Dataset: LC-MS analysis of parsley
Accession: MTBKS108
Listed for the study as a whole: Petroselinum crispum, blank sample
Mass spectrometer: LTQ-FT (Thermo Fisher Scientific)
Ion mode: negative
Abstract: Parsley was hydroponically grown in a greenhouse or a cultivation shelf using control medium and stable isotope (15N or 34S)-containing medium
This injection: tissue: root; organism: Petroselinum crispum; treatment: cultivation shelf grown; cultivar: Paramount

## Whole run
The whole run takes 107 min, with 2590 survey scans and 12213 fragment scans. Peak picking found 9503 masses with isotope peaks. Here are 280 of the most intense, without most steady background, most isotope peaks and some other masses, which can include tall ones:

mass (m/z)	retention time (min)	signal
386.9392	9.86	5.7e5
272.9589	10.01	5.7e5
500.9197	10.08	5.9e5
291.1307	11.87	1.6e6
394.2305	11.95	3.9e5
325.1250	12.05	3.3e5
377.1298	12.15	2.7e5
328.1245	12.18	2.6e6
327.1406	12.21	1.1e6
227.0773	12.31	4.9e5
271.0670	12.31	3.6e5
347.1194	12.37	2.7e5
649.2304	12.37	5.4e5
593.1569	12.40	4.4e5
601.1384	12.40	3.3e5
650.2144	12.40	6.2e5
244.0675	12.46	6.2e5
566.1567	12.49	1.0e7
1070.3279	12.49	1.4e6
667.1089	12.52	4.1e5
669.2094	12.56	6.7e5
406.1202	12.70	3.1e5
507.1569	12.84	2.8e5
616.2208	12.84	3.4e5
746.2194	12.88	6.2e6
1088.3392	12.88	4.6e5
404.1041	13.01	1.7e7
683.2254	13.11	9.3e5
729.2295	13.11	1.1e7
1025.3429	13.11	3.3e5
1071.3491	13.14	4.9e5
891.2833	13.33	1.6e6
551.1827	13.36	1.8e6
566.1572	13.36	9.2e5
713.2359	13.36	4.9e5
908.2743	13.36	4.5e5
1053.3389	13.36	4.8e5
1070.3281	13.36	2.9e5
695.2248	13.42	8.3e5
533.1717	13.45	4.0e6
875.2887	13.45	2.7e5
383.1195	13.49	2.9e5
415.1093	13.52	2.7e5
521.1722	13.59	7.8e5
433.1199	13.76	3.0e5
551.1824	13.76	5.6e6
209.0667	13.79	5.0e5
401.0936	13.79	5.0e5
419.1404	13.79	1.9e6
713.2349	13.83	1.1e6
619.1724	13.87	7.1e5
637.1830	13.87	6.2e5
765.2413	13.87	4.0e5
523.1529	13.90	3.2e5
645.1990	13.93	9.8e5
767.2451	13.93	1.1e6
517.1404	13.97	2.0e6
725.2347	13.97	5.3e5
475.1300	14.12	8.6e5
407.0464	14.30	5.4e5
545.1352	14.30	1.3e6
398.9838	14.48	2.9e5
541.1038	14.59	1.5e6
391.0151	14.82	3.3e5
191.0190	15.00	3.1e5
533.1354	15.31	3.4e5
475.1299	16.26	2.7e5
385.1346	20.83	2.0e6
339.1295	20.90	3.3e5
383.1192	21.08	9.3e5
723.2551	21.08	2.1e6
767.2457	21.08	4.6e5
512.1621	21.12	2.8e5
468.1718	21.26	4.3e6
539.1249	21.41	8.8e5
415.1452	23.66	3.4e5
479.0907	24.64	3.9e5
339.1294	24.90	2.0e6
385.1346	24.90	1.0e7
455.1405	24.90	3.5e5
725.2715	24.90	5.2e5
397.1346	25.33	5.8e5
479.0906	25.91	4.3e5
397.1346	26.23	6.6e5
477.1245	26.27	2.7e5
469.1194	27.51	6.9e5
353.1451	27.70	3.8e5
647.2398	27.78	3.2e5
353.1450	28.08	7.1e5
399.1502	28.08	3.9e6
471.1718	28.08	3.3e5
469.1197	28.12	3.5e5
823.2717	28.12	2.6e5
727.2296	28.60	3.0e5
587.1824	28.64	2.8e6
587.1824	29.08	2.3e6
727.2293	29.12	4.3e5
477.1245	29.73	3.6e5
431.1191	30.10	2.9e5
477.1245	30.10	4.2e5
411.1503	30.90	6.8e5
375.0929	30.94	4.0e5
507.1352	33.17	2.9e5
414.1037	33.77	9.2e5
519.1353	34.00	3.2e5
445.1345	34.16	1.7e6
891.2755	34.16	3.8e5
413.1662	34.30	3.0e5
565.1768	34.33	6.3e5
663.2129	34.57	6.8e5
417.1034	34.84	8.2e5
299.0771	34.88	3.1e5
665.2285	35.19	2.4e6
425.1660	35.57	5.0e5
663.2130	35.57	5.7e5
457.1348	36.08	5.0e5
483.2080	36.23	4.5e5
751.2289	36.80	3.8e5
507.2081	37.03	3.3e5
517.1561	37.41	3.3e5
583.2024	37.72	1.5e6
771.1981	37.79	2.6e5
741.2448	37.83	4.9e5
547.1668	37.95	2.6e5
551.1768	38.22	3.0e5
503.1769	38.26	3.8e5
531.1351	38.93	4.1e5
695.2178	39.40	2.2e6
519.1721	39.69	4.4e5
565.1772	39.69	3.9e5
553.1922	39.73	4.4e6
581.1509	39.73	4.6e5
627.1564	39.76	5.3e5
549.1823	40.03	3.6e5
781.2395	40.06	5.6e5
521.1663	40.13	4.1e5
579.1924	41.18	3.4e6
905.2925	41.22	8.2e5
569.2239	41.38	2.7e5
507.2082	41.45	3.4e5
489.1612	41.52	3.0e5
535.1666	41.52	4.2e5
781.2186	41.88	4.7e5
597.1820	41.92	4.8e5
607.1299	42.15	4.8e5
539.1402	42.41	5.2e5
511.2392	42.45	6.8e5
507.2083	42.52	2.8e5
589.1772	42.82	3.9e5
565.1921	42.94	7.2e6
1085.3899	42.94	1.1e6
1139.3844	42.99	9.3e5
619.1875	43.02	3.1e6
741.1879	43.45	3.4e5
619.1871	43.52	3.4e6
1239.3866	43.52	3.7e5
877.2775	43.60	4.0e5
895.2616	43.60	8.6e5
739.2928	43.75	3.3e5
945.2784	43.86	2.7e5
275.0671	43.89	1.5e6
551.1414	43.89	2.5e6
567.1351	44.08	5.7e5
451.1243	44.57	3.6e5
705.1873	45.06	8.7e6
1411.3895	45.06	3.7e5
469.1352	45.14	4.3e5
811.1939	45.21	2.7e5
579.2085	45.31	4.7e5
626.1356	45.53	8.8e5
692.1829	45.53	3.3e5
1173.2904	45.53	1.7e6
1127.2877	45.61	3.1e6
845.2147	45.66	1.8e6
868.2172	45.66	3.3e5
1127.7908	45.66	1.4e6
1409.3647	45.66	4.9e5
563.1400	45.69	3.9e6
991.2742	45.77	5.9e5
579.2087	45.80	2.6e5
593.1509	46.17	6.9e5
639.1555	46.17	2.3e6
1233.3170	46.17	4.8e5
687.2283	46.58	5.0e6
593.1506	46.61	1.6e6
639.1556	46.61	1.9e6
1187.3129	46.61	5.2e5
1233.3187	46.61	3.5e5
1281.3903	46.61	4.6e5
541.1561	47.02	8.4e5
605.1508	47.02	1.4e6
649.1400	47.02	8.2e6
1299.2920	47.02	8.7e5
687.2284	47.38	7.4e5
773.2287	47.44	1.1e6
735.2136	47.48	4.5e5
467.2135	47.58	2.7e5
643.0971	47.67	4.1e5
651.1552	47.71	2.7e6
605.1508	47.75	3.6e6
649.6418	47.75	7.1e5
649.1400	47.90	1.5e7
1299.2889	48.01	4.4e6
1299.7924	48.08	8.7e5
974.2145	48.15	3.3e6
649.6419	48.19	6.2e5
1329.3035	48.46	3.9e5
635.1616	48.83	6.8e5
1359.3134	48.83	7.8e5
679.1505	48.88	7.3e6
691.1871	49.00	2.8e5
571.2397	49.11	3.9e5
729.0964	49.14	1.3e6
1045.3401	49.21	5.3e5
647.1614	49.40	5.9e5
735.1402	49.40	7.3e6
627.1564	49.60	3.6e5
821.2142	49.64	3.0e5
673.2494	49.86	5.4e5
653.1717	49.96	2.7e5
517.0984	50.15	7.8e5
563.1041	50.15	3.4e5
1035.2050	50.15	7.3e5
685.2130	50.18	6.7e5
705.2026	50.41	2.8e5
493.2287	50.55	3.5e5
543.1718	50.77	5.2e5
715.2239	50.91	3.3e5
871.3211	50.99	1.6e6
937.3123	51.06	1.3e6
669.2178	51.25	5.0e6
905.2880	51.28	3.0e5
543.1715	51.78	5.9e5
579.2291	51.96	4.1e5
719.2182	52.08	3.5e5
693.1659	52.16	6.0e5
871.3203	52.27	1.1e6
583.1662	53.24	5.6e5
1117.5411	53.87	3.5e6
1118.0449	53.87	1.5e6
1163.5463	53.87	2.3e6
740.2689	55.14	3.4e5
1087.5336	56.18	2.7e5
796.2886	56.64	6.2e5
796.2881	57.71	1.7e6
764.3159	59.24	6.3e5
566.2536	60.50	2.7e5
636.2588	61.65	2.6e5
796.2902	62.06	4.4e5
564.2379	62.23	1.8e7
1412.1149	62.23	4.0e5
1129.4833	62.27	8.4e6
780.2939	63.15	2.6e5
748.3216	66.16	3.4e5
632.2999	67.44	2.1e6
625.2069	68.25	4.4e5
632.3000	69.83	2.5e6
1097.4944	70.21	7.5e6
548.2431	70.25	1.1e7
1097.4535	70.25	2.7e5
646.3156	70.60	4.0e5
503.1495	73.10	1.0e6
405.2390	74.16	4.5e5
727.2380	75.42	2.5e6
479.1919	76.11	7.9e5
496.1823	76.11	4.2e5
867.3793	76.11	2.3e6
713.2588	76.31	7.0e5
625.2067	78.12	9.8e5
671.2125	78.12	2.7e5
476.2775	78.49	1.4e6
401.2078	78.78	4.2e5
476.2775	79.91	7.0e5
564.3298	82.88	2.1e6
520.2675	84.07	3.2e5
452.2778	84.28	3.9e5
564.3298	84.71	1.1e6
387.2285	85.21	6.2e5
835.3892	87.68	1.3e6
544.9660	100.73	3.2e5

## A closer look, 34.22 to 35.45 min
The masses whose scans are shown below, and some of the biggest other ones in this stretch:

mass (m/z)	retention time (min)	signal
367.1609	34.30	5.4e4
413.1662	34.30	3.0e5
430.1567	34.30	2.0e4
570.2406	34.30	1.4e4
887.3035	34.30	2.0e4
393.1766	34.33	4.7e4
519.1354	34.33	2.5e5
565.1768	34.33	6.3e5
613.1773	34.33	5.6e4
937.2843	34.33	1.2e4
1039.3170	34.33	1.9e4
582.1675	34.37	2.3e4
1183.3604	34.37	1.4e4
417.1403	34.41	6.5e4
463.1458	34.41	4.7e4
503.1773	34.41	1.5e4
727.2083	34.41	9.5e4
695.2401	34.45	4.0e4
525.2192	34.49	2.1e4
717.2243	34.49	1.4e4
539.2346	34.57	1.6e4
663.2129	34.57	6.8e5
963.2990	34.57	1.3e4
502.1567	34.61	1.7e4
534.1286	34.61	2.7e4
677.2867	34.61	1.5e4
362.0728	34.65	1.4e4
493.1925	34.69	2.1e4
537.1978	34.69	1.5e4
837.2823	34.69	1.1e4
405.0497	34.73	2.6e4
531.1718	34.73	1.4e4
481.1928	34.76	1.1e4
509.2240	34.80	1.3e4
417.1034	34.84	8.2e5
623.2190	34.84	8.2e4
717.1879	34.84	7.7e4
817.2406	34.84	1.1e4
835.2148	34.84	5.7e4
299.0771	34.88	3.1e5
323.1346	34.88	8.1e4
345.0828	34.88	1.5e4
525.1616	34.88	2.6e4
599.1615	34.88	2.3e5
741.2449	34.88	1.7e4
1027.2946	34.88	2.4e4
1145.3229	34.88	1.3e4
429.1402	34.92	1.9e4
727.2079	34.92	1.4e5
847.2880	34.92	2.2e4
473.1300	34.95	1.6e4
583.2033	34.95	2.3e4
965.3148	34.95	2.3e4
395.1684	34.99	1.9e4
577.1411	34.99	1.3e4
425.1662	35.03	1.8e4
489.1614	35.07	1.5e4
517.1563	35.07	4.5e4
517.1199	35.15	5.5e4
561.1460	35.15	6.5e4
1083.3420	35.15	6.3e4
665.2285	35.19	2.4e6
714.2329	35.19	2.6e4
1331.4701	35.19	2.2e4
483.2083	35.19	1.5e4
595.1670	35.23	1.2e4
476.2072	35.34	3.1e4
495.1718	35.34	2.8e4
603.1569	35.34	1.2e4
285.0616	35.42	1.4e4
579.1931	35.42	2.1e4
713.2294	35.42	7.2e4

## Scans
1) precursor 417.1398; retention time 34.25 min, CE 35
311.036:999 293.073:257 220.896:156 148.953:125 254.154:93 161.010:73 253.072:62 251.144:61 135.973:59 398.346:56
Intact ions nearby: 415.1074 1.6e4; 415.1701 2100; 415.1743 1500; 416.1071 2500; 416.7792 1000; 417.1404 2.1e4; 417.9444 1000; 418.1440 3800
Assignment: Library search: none. Candidate ion formulas, none certain: C20H22FN4O3S-, score 0.88. Top candidate: [M-H]- of C20H23FN4O3S. If C20H22FN4O3S-: fragment formulas: 293.073 C17H10FN2O2-, 254.154 C17H20NO-, 253.072 C13H9N4O2-, 251.144 C18H19O-.

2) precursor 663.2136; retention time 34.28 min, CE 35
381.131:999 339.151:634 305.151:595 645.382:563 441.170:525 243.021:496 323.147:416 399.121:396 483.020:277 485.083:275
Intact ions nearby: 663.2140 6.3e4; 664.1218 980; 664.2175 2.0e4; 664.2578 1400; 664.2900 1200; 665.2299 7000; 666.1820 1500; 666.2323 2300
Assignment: Composition C28H39O18-; not identified further. A better scan would help confirm this. Some main peaks are unassigned, so the spectrum may be mixed.

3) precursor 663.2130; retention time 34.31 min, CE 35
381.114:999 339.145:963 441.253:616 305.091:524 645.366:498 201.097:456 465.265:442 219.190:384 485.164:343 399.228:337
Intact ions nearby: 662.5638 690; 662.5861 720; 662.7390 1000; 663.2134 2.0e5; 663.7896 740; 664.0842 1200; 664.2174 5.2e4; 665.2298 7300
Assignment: Composition C28H39O18-; not identified further. A better scan would help confirm this. Some main peaks are unassigned, so the spectrum may be mixed.

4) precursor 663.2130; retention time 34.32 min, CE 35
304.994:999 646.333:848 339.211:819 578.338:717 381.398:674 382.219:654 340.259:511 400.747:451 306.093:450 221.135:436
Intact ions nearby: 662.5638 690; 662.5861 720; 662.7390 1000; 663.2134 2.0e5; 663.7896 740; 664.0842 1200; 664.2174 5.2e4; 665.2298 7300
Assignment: Composition C28H39O18-; not identified further. A better scan would help confirm this. Some main peaks are unassigned, so the spectrum may be mixed.

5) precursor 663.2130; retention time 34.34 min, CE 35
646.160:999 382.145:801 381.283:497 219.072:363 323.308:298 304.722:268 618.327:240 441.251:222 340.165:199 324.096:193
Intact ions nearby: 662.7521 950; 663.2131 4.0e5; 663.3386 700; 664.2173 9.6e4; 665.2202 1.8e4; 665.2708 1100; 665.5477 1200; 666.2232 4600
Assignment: Composition C28H39O18-; not identified further. A better scan would help confirm this. Some main peaks are unassigned, so the spectrum may be mixed.

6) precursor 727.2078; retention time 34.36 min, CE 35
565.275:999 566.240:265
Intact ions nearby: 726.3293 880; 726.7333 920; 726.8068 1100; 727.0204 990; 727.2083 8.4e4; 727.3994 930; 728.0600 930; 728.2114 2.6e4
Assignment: Best ion formula, uncertain: C32H39O19-. A better scan would help confirm this. Some main peaks are unassigned, so the spectrum may be mixed.

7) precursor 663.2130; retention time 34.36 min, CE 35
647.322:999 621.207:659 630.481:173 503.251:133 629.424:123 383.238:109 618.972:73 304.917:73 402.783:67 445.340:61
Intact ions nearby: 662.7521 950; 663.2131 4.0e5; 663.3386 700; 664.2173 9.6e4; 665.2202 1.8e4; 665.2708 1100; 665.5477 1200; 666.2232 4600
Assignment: Composition C28H39O18-; not identified further. A better scan would help confirm this. Some main peaks are unassigned, so the spectrum may be mixed.

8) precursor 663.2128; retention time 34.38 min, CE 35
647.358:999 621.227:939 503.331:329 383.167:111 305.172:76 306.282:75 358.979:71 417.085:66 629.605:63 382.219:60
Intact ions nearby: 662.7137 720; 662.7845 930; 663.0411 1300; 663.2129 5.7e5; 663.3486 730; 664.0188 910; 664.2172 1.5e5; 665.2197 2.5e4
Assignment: Composition C28H39O18-; not identified further. A better scan would help confirm this. Some main peaks are unassigned, so the spectrum may be mixed.

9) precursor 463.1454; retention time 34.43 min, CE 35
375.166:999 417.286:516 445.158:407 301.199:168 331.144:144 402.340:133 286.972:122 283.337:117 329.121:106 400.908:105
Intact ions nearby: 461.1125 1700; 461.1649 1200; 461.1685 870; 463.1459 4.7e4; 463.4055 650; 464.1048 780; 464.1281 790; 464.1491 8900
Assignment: Best ion formula, uncertain: C19H27O13-. This ion alone may not settle the call. Some main peaks are unassigned, so the spectrum may be mixed.

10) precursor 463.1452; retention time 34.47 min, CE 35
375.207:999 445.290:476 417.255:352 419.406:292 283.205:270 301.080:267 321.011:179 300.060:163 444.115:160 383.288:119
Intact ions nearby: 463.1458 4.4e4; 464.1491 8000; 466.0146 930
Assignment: Best ion formula, uncertain: C19H27O13-. This ion alone may not settle the call. Some main peaks are unassigned, so the spectrum may be mixed.

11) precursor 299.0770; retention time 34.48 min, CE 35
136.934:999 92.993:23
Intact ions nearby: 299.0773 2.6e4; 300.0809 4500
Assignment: Best ion formula, uncertain: C13H15O8-. May be an in-source fragment. Some main peaks are unassigned, so the spectrum may be mixed.

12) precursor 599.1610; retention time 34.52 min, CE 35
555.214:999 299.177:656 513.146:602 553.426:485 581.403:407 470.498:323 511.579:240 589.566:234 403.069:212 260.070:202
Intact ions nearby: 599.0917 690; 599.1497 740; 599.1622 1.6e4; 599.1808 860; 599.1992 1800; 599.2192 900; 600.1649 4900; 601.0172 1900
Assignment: Best ion formula, uncertain: C26H31O16-. Some main peaks are unassigned, so the spectrum may be mixed.

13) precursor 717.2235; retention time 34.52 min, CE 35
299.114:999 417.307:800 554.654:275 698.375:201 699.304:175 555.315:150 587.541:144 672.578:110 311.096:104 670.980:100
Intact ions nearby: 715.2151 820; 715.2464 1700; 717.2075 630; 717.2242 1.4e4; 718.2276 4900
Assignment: Best ion formula, uncertain: C31H41O19-. Some main peaks are unassigned, so the spectrum may be mixed.

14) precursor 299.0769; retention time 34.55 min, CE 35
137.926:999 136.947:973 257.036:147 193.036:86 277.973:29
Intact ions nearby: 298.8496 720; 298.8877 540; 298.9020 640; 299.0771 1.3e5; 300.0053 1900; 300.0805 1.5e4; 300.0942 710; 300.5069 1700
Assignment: Composition C13H15O8-; not identified further. A better scan would help confirm this. Some main peaks are unassigned, so the spectrum may be mixed.

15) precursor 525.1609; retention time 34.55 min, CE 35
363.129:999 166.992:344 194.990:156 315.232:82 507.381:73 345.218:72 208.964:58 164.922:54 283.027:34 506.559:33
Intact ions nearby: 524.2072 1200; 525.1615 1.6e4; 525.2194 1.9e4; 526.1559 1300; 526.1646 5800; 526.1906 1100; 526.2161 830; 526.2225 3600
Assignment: Best ion formula, uncertain: C24H29O13-. A better scan would help confirm this. Confidence 0.71. The spectrum may be mixed.
Assigned peaks: 363.129: C15H23O10-

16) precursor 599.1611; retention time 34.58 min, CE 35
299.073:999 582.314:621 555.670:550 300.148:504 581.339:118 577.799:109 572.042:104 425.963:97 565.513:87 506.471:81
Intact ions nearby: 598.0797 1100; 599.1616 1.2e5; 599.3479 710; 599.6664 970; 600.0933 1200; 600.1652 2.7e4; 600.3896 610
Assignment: Best ion formula, uncertain: C26H31O16-. Some main peaks are unassigned, so the spectrum may be mixed.

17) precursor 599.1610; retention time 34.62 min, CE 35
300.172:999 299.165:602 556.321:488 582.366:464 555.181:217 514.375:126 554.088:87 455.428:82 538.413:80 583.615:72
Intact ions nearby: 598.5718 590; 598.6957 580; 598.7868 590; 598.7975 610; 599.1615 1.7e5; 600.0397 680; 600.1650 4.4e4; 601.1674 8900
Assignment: Best ion formula, uncertain: C26H31O16-. Confidence 0.57.
Assigned peaks: 299.165: C19H23O3-; 300.172: C19H24O3-•

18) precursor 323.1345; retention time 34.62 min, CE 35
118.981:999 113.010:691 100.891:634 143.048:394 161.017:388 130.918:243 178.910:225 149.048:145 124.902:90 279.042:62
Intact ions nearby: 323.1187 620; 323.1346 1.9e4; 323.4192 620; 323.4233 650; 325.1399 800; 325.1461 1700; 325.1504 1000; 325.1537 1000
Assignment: Composition C13H23O9-; not identified further. A better scan would help confirm this. Some main peaks are unassigned, so the spectrum may be mixed.

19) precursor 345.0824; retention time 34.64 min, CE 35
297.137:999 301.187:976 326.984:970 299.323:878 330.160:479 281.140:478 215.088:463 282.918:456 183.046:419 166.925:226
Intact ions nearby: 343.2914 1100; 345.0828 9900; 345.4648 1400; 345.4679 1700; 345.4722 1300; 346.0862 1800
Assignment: Best ion formula, uncertain: C14H17O10-. This ion alone may not settle the call. Some main peaks are unassigned, so the spectrum may be mixed.

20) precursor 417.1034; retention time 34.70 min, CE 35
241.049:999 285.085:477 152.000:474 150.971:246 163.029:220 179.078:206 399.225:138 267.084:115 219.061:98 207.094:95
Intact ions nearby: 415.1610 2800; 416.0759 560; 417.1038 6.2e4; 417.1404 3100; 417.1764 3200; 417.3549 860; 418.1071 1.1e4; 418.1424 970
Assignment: Composition C17H21O12-; not identified further. A better scan would help confirm this.

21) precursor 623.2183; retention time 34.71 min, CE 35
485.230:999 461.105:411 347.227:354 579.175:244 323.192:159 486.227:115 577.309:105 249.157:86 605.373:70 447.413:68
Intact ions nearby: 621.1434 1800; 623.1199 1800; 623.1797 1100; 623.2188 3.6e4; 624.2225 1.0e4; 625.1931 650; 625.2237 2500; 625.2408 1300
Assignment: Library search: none. Candidate ion formulas, none certain: C31H35N4O8S-, score 0.11.

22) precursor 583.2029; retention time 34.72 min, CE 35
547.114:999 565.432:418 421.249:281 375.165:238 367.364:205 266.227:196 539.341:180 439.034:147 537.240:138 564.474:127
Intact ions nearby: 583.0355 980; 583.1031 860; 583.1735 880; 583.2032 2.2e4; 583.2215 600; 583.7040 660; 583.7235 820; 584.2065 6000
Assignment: Best ion formula, uncertain: C27H35O14-. Some main peaks are unassigned, so the spectrum may be mixed.

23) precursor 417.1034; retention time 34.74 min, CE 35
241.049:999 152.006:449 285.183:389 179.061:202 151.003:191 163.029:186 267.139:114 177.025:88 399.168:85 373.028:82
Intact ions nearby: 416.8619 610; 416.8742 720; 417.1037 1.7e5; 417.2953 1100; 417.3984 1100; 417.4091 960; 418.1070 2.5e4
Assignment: Composition C17H21O12-; not identified further. A better scan would help confirm this. Some main peaks are unassigned, so the spectrum may be mixed.

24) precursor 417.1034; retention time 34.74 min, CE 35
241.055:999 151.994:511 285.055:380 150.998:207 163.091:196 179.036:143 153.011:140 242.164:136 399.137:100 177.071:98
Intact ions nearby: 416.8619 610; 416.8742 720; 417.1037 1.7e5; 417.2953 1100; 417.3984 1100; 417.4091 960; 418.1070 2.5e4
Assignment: Composition C17H21O12-; not identified further. A better scan would help confirm this. Some main peaks are unassigned, so the spectrum may be mixed.

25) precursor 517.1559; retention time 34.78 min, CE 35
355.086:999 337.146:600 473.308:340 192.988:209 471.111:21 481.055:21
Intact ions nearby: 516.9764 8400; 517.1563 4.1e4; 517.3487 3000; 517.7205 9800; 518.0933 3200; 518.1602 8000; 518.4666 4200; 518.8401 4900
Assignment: Best ion formula, uncertain: C22H29O14-. A better scan would help confirm this.

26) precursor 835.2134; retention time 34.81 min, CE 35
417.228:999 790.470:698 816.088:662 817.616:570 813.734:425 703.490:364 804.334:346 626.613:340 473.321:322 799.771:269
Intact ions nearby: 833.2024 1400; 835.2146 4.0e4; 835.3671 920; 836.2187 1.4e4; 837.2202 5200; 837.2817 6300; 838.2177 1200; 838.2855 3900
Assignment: Best ion formula, uncertain: C34H43O24-. This ion alone may not settle the call. Some main peaks are unassigned, so the spectrum may be mixed.

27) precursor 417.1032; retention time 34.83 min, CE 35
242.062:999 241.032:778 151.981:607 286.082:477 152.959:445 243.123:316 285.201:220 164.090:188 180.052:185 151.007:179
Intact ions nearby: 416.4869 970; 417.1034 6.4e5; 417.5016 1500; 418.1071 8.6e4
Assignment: Composition C17H21O12-; not identified further. A better scan would help confirm this. Some main peaks are unassigned, so the spectrum may be mixed.

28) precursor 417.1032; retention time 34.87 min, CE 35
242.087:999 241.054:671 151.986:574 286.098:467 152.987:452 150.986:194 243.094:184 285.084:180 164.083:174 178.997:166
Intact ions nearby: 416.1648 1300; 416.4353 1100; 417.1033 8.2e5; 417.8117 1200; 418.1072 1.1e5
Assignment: Composition C17H21O12-; not identified further. A better scan would help confirm this. Some main peaks are unassigned, so the spectrum may be mixed.

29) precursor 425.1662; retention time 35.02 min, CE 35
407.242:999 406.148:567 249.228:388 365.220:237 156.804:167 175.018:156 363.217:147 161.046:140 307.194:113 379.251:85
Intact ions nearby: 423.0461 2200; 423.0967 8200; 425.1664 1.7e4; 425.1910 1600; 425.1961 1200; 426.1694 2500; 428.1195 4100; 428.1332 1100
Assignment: Best ion formula, uncertain: C17H29O12-. A better scan would help confirm this. Some main peaks are unassigned, so the spectrum may be mixed.

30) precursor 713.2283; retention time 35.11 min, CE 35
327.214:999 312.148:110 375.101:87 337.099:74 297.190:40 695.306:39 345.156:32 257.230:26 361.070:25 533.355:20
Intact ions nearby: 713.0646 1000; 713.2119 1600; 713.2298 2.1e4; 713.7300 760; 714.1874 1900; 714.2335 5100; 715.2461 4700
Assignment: Composition C32H41O18-; not identified further. A better scan would help confirm this.

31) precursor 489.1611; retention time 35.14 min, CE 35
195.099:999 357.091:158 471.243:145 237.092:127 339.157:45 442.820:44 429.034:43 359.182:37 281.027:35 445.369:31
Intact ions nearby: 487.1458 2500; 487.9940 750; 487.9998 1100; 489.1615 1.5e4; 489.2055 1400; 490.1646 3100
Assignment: Best ion formula, uncertain: C21H29O13-. Some main peaks are unassigned, so the spectrum may be mixed.

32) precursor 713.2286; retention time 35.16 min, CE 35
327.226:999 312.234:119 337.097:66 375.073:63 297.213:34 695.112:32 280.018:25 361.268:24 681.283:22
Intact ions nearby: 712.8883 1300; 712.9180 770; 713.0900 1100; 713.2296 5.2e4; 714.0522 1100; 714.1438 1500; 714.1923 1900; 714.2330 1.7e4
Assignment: Composition C32H41O18-; not identified further. A better scan would help confirm this. Some main peaks are unassigned, so the spectrum may be mixed.

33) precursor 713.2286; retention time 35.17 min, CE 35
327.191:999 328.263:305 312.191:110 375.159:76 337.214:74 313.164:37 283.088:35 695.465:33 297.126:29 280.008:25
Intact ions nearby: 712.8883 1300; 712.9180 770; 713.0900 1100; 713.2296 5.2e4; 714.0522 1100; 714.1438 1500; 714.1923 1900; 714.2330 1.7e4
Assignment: Composition C32H41O18-; not identified further. A better scan would help confirm this. Some main peaks are unassigned, so the spectrum may be mixed.

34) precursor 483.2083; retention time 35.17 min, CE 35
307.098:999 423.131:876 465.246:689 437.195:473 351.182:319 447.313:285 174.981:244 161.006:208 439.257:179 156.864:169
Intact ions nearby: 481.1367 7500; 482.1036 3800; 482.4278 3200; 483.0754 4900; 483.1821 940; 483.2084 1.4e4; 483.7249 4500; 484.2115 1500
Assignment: Best ion formula, uncertain: C20H35O13-. Some main peaks are unassigned, so the spectrum may be mixed.

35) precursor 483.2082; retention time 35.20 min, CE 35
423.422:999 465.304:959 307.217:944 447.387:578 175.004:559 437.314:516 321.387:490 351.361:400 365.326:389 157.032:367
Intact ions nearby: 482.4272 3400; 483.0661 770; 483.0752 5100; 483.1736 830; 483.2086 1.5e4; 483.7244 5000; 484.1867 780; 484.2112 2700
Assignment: Composition C20H35O13-; not identified further. A better scan would help confirm this. Some main peaks are unassigned, so the spectrum may be mixed.

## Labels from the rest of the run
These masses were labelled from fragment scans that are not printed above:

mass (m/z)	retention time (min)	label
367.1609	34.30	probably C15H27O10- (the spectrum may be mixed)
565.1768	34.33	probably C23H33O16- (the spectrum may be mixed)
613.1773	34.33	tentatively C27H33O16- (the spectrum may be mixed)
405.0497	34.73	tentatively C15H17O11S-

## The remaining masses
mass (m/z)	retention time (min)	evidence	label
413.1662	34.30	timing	probably [M+HCOO]- of the molecule that gives 367.1609 (C15H28O10)
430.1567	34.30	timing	probably [M+NO3]- of the molecule that gives 367.1609 (C15H28O10)
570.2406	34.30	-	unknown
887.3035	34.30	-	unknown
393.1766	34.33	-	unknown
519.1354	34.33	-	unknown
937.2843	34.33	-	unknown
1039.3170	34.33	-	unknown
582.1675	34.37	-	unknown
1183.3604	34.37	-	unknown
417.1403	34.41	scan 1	unknown
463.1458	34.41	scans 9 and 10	tentatively C19H27O13- (the spectrum may be mixed)
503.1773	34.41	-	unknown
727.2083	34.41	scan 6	tentatively C32H39O19- (the spectrum may be mixed)
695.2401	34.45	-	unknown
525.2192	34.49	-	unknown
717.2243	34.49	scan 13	tentatively C31H41O19- (the spectrum may be mixed)
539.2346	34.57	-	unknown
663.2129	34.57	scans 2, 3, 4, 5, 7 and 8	probably C28H39O18- (the spectrum may be mixed)
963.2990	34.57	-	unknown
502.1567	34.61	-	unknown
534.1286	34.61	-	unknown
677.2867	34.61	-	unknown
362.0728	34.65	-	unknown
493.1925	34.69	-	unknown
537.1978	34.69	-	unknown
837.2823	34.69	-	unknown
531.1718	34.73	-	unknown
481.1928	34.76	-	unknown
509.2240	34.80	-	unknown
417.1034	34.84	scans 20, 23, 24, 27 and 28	probably C17H21O12-
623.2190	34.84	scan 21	unknown
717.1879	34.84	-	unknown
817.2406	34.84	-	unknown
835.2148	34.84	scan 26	tentatively C34H43O24- (the spectrum may be mixed)
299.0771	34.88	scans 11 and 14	tentatively C13H15O8- (the spectrum may be mixed)
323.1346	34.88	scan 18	probably C13H23O9- (the spectrum may be mixed)
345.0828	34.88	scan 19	tentatively C14H17O10- (the spectrum may be mixed)
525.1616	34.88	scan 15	tentatively C24H29O13- (the spectrum may be mixed)
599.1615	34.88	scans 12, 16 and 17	tentatively C26H31O16- (the spectrum may be mixed)
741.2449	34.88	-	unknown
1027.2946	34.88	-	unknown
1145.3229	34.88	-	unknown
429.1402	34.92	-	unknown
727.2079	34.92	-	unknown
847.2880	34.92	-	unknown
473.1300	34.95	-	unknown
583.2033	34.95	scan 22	tentatively C27H35O14- (the spectrum may be mixed)
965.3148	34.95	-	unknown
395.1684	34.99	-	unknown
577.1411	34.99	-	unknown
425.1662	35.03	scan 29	tentatively C17H29O12- (the spectrum may be mixed)
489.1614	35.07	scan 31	tentatively C21H29O13- (the spectrum may be mixed)
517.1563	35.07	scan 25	tentatively C22H29O14-
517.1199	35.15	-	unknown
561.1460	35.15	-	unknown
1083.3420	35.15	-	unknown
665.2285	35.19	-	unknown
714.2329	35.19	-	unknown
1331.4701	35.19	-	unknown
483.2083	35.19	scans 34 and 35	tentatively C20H35O13- (the spectrum may be mixed)
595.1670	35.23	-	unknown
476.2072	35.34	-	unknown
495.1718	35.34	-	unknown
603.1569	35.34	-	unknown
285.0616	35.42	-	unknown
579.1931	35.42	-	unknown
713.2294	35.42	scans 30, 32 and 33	probably C32H41O18-

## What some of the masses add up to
- At 34.30 min, 3 masses probably come from one molecule, C15H28O10: 367.1609 [M-H]-, 413.1662 [M+HCOO]- and 430.1567 [M+NO3]-.